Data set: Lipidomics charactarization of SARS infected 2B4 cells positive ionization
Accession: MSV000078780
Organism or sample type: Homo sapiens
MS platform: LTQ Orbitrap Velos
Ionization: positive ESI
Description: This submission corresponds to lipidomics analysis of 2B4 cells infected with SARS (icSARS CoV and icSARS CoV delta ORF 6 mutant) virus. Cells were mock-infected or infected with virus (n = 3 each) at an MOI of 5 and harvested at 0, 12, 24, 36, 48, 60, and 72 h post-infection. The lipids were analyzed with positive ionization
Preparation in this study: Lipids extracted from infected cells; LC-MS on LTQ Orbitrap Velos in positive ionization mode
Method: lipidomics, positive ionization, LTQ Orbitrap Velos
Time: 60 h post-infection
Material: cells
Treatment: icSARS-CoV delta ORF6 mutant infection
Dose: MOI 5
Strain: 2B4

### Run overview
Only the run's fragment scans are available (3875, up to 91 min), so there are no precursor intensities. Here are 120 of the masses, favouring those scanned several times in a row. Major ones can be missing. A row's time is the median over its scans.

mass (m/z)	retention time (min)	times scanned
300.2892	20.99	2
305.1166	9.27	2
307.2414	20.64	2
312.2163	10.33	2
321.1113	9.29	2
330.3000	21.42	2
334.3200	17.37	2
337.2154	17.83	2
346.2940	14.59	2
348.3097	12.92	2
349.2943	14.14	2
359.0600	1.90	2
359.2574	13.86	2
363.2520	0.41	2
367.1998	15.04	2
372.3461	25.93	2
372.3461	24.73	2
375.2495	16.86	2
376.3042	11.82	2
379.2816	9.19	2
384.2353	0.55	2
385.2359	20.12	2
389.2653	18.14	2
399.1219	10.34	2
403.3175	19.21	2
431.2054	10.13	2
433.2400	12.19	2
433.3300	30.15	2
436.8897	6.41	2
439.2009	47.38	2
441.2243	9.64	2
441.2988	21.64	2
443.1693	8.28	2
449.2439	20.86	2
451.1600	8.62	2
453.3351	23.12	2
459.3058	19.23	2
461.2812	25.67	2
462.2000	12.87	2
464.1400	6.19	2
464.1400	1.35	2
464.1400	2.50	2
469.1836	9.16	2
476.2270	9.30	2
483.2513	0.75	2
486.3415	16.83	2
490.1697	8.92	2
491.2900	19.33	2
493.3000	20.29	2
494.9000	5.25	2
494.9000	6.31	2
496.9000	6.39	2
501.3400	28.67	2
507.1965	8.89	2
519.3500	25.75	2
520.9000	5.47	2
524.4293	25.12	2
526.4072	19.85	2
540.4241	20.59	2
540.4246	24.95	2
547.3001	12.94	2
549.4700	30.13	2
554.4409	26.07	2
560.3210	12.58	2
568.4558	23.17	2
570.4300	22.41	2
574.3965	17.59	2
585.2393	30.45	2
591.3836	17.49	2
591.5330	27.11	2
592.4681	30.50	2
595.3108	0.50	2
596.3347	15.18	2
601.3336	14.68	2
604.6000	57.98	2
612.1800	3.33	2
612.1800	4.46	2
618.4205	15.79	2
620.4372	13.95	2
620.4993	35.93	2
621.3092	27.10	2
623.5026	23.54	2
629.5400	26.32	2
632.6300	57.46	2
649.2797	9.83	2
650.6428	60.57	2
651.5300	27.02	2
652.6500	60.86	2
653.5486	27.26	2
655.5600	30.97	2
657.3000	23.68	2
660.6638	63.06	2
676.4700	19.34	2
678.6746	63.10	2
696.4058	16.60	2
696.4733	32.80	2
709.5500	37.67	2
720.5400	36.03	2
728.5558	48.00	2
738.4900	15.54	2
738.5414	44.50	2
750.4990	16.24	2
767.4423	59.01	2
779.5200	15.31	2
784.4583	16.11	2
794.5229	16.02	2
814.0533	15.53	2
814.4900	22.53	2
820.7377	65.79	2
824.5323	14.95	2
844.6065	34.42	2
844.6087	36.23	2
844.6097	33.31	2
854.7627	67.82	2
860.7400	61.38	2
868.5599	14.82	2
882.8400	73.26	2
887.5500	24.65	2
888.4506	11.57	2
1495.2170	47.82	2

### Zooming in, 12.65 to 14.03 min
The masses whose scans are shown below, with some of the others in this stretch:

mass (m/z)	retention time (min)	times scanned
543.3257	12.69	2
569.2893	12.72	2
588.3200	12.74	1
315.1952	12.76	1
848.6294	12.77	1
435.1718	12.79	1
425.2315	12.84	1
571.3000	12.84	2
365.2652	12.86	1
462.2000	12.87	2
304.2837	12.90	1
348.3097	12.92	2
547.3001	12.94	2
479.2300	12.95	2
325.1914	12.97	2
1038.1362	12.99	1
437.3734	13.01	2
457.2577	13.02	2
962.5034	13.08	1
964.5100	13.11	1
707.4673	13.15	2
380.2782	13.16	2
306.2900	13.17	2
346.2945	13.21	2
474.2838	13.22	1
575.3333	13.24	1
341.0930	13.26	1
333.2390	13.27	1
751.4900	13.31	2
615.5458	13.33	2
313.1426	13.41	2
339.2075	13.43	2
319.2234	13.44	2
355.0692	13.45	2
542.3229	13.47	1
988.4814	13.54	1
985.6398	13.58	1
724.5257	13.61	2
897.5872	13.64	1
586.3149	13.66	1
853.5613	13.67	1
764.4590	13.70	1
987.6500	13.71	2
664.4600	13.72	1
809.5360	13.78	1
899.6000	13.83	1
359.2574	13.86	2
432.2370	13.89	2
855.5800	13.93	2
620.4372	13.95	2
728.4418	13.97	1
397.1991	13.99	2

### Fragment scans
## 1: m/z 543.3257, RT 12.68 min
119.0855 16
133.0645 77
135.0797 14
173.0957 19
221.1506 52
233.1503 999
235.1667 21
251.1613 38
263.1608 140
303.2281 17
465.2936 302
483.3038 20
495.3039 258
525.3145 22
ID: Candidate ion formulas, none certain: C27H47N2O9+, score 0.54. Top candidate: [M+H]+ of C27H46N2O9. If C27H47N2O9+: assigned product ions: 495.3039 C26H43N2O7+, 465.2936 C25H41N2O6+, 263.1608 C11H23N2O5+, 233.1503 C10H21N2O4+, 221.1506 C9H21N2O4+, 133.0645 C9H9O+. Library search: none.

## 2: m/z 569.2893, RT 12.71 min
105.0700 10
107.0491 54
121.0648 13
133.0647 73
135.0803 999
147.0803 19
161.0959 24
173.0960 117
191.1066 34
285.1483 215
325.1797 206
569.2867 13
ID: Tentatively CC(C)(c1ccc(O)cc1)c1ccc(OCC(O)COc2ccc(C(C)(C)c3ccc(OCC4CO4)cc3)cc2)cc1 or a related isomer (C36H40O6, [M+H]+). (p = 0.51). Class: Benzene and substituted derivatives.
Fragment ions: 107.0491: C7H7O+; 133.0647: C9H9O+; 135.0803: C9H11O+; 173.0960: C12H13O+; 285.1483: C18H21O3+; 325.1797: C21H25O3+; 569.2867: precursor

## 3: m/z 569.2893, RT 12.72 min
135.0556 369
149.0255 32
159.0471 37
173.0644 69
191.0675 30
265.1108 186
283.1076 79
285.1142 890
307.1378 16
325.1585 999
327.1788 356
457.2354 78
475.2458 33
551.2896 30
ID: Tentative composition C36H41O6+. This scan alone may not settle the call.

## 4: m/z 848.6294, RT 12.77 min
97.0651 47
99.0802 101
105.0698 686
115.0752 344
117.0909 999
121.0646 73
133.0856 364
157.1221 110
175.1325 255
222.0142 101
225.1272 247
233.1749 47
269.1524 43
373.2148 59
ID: [M+NH4]+ of C42H86O15, probably CC(O)COC(C)COC(C)COC(C)COC(C)COC(C)COC(C)COC(C)COC(C)COC(C)COC(C)COC(C)COC(C)COC(C)CO. (p = 0.71). Class: Organooxygen compounds.
Chance of each structure for C42H86O15 [M+NH4]+: CC(O)COC(C)COC(C)COC(C)COC(C)COC(C)COC(C)COC(C)COC(C)COC(C)COC(C)COC(C)COC(C)COC(C)CO (0.71); OCCCOCCCOCCCOCCCOCCCOCCCOCCCOCCCOCCCOCCCOCCCOCCCOCCCOCCCO (0.05); other (0.24)
Fragment ions: 97.0651: C6H9O+; 99.0802: C6H11O+; 105.0698: C8H9+; 115.0752: C6H11O2+; 117.0909: C6H13O2+; 121.0646: C8H9O+; 133.0856: C6H13O3+; 157.1221: C9H17O2+; 175.1325: C9H19O3+; 225.1272: C16H17O+; 233.1749: C12H25O4+; 269.1524: C18H21O2+; 373.2148: C26H29O2+

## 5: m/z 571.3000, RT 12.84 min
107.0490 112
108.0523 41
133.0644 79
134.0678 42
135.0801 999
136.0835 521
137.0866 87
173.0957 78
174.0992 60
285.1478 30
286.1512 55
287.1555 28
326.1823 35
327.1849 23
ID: Candidate ion formulas, none certain: C31H43N2O8+, score 0.10. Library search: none.

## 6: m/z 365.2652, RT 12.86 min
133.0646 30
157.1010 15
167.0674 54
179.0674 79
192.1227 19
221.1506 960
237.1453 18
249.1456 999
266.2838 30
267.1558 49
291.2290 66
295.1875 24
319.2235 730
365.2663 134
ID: Neutral losses: C2H6O to 319.2235. Candidate ion formulas, none certain: C20H36F3O2+, score 0.29; C20H38NaO4+, score 0.19. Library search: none.

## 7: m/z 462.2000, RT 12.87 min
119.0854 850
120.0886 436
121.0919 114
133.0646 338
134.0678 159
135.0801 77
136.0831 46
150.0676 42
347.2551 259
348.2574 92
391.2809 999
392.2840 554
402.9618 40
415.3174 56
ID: Tentative composition C26H28N3O5+. This scan alone may not settle the call.

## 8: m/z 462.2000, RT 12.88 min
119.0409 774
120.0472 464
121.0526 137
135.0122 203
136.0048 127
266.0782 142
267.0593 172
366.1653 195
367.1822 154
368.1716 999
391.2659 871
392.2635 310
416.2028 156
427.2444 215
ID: Tentative composition C26H28N3O5+. This scan alone may not settle the call. Much of the strong signal is not assigned to this ion.

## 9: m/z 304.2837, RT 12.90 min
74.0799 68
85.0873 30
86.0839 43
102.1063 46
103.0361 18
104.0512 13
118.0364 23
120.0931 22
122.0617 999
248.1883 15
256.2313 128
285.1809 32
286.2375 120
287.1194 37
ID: Tentative composition C17H38NO3+. Much of the strong signal is not assigned to this ion.

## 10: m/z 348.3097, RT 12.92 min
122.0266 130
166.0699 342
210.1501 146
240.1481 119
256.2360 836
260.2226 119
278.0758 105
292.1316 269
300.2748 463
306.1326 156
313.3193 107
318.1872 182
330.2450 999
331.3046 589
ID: The ion is C19H42NO4+. This scan alone may not settle the call. Much of the strong signal is not assigned to this ion.

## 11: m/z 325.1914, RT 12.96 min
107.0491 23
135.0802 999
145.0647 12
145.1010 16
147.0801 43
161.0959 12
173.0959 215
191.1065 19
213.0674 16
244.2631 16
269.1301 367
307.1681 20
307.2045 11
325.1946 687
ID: Neutral losses: C4H8 to 269.1301. Candidate ion formulas, none certain: C18H30O3P+, score 0.11. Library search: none.

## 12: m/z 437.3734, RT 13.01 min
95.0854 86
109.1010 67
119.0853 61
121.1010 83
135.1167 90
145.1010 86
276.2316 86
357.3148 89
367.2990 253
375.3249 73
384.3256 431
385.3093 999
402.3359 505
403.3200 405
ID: Tentative composition C26H49N2O3+. This scan alone may not settle the call.

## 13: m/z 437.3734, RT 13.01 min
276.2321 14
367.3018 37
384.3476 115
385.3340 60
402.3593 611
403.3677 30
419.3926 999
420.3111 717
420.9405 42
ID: Tentative composition C26H49N2O3+. This scan alone may not settle the call. Much of the strong signal is not assigned to this ion.

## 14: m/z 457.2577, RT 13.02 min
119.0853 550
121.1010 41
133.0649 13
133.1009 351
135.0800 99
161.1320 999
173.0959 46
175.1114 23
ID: Tentative composition C27H37O6+. This scan alone may not settle the call. (p = 0.69).
Fragment ions: 119.0853: C9H11+; 121.1010: C9H13+; 133.1009: C10H13+; 135.0800: C9H11O+; 161.1320: C12H17+; 173.0959: C12H13O+

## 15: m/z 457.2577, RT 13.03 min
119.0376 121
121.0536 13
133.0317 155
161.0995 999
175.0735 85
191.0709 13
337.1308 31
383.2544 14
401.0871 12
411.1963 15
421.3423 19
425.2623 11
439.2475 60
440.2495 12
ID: Tentative composition C27H37O6+. This scan alone may not settle the call. Much of the strong signal is not assigned to this ion.

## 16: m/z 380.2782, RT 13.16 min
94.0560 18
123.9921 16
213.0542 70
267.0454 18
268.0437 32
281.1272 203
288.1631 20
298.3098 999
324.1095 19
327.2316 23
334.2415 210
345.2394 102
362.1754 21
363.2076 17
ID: Tentative composition C22H38NO4+. This scan alone may not settle the call. Much of the strong signal is not assigned to this ion.

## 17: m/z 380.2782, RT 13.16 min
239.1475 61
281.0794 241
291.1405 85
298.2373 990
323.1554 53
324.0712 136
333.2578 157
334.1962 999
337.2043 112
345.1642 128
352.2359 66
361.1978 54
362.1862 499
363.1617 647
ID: Tentative composition C22H38NO4+. This scan alone may not settle the call. Much of the strong signal is not assigned to this ion.

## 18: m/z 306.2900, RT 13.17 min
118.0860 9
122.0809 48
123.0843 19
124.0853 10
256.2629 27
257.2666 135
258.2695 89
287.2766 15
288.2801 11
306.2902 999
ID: No confident formula. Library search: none.

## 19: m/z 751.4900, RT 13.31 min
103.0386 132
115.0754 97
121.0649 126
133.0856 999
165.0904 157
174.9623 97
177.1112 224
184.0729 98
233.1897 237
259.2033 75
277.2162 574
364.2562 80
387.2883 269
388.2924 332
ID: Low-mass fragments fit 121.0649 C8H9O+, 115.0754 C6H11O2+, 103.0386 C4H7O3+. No confident formula. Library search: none.

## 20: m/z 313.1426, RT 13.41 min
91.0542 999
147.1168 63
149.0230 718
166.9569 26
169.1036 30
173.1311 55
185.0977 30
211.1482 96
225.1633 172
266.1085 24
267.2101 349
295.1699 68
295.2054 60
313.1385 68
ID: [M+H]+ of C19H20O4; probably Benzyl butyl phthalate, CCCCOC(=O)c1ccccc1C(=O)OCc1ccccc1 or a near isomer. (p = 0.72). Class: Benzene and substituted derivatives.
Fragment ions: 91.0542: C7H7+; 147.1168: C11H15+; 149.0230: C8H5O3+; 211.1482: C16H19+; 225.1633: C17H21+ (loss of C2O4)

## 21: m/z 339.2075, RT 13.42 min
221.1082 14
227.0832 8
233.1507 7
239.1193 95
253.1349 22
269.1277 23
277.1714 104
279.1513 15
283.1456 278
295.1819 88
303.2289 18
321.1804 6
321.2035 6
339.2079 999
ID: Neutral losses: C4H8 to 283.1456. Candidate ion formulas, none certain: C19H32O3P+, score 0.21; C20H32ClO2+, score 0.09. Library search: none.

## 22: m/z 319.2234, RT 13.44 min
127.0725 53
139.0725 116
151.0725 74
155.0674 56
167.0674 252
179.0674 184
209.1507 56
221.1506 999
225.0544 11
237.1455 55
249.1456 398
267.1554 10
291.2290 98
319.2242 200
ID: Candidate ion formulas, none certain: C18H32NaO3+, score 0.20. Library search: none.

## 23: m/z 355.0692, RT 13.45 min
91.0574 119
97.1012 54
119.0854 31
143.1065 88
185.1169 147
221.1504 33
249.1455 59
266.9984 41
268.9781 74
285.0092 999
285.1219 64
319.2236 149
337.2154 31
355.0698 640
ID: Likely siloxane background ion. (p = 0.95)

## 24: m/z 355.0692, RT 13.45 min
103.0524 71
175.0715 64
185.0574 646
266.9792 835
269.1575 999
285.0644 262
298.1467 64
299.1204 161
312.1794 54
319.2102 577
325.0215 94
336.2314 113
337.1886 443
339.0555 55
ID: Likely siloxane background ion. This scan alone may not settle the call. (p = 0.93)

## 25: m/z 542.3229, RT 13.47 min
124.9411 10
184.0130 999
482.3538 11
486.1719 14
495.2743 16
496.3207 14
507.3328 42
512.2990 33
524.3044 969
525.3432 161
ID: Tentative composition C28H49NO7P+.

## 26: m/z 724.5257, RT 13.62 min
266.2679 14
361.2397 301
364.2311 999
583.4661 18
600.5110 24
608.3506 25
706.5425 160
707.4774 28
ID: The ion is C41H75NO7P+. (p = 0.98). Class: Glycerophospholipids. This scan alone may not settle the call.
Fragment ions: 361.2397: C25H31NO+•

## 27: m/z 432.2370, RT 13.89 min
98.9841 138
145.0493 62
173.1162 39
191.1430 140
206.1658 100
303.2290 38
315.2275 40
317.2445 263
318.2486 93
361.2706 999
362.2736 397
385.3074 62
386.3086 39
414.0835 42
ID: Tentative composition C24H34NO6+. This scan alone may not settle the call. Much of the strong signal is not assigned to this ion.

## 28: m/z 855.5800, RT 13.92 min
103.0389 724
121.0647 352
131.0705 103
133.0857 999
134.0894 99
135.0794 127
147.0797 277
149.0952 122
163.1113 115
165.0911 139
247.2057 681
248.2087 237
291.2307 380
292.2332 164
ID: Low-mass fragments fit 131.0705 C6H11O3+, 103.0389 C4H7O3+. No confident formula. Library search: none.

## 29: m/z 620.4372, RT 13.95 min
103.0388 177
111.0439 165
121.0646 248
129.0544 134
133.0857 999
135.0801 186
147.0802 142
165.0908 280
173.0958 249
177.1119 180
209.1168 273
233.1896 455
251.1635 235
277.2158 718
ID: Tentatively CCCCCCCCc1ccc(OCCOCCOCCOCCOCCOCCOCCOCCOCCO)cc1 or a related isomer (C32H58O10, [M+NH4]+). (p = 0.52). Class: Benzene and substituted derivatives.
Fragment ions: 103.0388: C4H7O3+; 111.0439: C6H7O2+; 121.0646: C8H9O+; 129.0544: C6H9O3+; 133.0857: C6H13O3+; 135.0801: C9H11O+; 147.0802: C10H11O+; 165.0908: C10H13O2+; 173.0958: C12H13O+; 177.1119: C8H17O4+; 209.1168: C12H17O3+; 233.1896: C16H25O+; 251.1635: C15H23O3+; 277.2158: C18H29O2+

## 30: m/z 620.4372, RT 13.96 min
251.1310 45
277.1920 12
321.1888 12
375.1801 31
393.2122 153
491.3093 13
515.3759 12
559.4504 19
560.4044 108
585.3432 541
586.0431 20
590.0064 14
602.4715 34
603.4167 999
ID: The ion is C32H62NO10+. This scan alone may not settle the call.

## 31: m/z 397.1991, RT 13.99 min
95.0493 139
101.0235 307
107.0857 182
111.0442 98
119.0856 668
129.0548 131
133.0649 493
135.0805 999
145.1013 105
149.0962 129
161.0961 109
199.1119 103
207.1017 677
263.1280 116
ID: Tentative composition C24H29O5+. (p = 0.58).
Chance of each structure for C24H30O6 [M+H-H2O]+: Dimethyldibenzylidene sorbitol, Cc1ccc(C2OC3COC(c4ccc(C)c(C)c4)OC3C(C(O)CO)O2)cc1C (0.10); Cc1cc(C)cc(C2OC3COC(c4cc(C)cc(C)c4)OC3C(C(O)CO)O2)c1 (0.03); other (0.87)
Fragment ions: 95.0493: C6H7O+; 101.0235: C4H5O3+; 107.0857: C8H11+; 111.0442: C6H7O2+; 119.0856: C9H11+; 129.0548: C6H9O3+; 133.0649: C9H9O+; 135.0805: C9H11O+; 145.1013: C11H13+; 149.0962: C10H13O+; 161.0961: C11H13O+; 199.1119: C14H15O+; 207.1017: C12H15O3+; 263.1280: C15H19O4+

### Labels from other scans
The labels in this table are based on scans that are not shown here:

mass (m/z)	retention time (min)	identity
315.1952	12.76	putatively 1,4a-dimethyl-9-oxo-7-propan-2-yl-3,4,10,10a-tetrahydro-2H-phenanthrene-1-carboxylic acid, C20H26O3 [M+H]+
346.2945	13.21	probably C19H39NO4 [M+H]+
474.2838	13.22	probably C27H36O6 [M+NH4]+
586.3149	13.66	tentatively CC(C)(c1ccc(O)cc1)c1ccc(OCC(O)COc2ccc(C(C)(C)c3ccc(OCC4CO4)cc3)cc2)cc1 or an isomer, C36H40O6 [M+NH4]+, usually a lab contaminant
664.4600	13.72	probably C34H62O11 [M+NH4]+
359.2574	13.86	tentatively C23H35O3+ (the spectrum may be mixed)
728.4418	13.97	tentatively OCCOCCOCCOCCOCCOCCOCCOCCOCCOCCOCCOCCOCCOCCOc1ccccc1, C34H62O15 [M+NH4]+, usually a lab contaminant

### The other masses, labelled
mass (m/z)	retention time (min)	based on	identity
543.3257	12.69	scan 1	unknown
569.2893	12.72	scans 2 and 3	tentatively CC(C)(c1ccc(O)cc1)c1ccc(OCC(O)COc2ccc(C(C)(C)c3ccc(OCC4CO4)cc3)cc2)cc1 or an isomer, C36H40O6 [M+H]+, usually a lab contaminant
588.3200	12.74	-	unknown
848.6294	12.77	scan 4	likely CC(O)COC(C)COC(C)COC(C)COC(C)COC(C)COC(C)COC(C)COC(C)COC(C)COC(C)COC(C)COC(C)COC(C)CO, C42H86O15 [M+NH4]+, usually a lab contaminant
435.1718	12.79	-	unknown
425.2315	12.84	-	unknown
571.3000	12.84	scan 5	unknown
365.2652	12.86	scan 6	unknown
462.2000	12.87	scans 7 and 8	tentatively C26H28N3O5+
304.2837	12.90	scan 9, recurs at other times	tentatively C17H38NO3+ (the spectrum may be mixed) (perhaps background, or a peak's tail)
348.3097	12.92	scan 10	probably C19H42NO4+ (the spectrum may be mixed)
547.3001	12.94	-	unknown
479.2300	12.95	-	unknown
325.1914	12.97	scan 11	unknown
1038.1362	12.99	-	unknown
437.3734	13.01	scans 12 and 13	tentatively C26H49N2O3+
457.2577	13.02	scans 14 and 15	tentatively C27H37O6+
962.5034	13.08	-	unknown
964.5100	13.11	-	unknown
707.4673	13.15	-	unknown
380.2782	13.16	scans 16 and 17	tentatively C22H38NO4+ (the spectrum may be mixed)
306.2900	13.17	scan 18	unknown
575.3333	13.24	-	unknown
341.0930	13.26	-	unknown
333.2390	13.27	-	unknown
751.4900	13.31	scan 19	unknown
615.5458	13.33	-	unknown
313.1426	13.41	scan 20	likely Benzyl butyl phthalate or an isomer, C19H20O4 [M+H]+, usually a lab contaminant
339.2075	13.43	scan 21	unknown
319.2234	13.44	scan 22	unknown
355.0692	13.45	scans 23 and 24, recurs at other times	probably a siloxane background ion (perhaps background, or a peak's tail)
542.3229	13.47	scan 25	tentatively C28H49NO7P+
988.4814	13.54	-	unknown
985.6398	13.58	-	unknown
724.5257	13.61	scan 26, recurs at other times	probably C41H75NO7P+ (perhaps background, or a peak's tail)
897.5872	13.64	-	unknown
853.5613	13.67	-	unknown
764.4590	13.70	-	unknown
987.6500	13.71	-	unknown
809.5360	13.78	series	probably a PEG-type polymer or detergent, one of a series with steps of C2H4O
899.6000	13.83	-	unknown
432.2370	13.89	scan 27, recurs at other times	tentatively C24H34NO6+ (the spectrum may be mixed) (perhaps background, or a peak's tail)
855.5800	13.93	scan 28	unknown
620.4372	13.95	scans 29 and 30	tentatively CCCCCCCCc1ccc(OCCOCCOCCOCCOCCOCCOCCOCCOCCO)cc1 or an isomer, C32H58O10 [M+NH4]+, usually a lab contaminant
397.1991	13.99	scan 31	tentatively C24H29O5+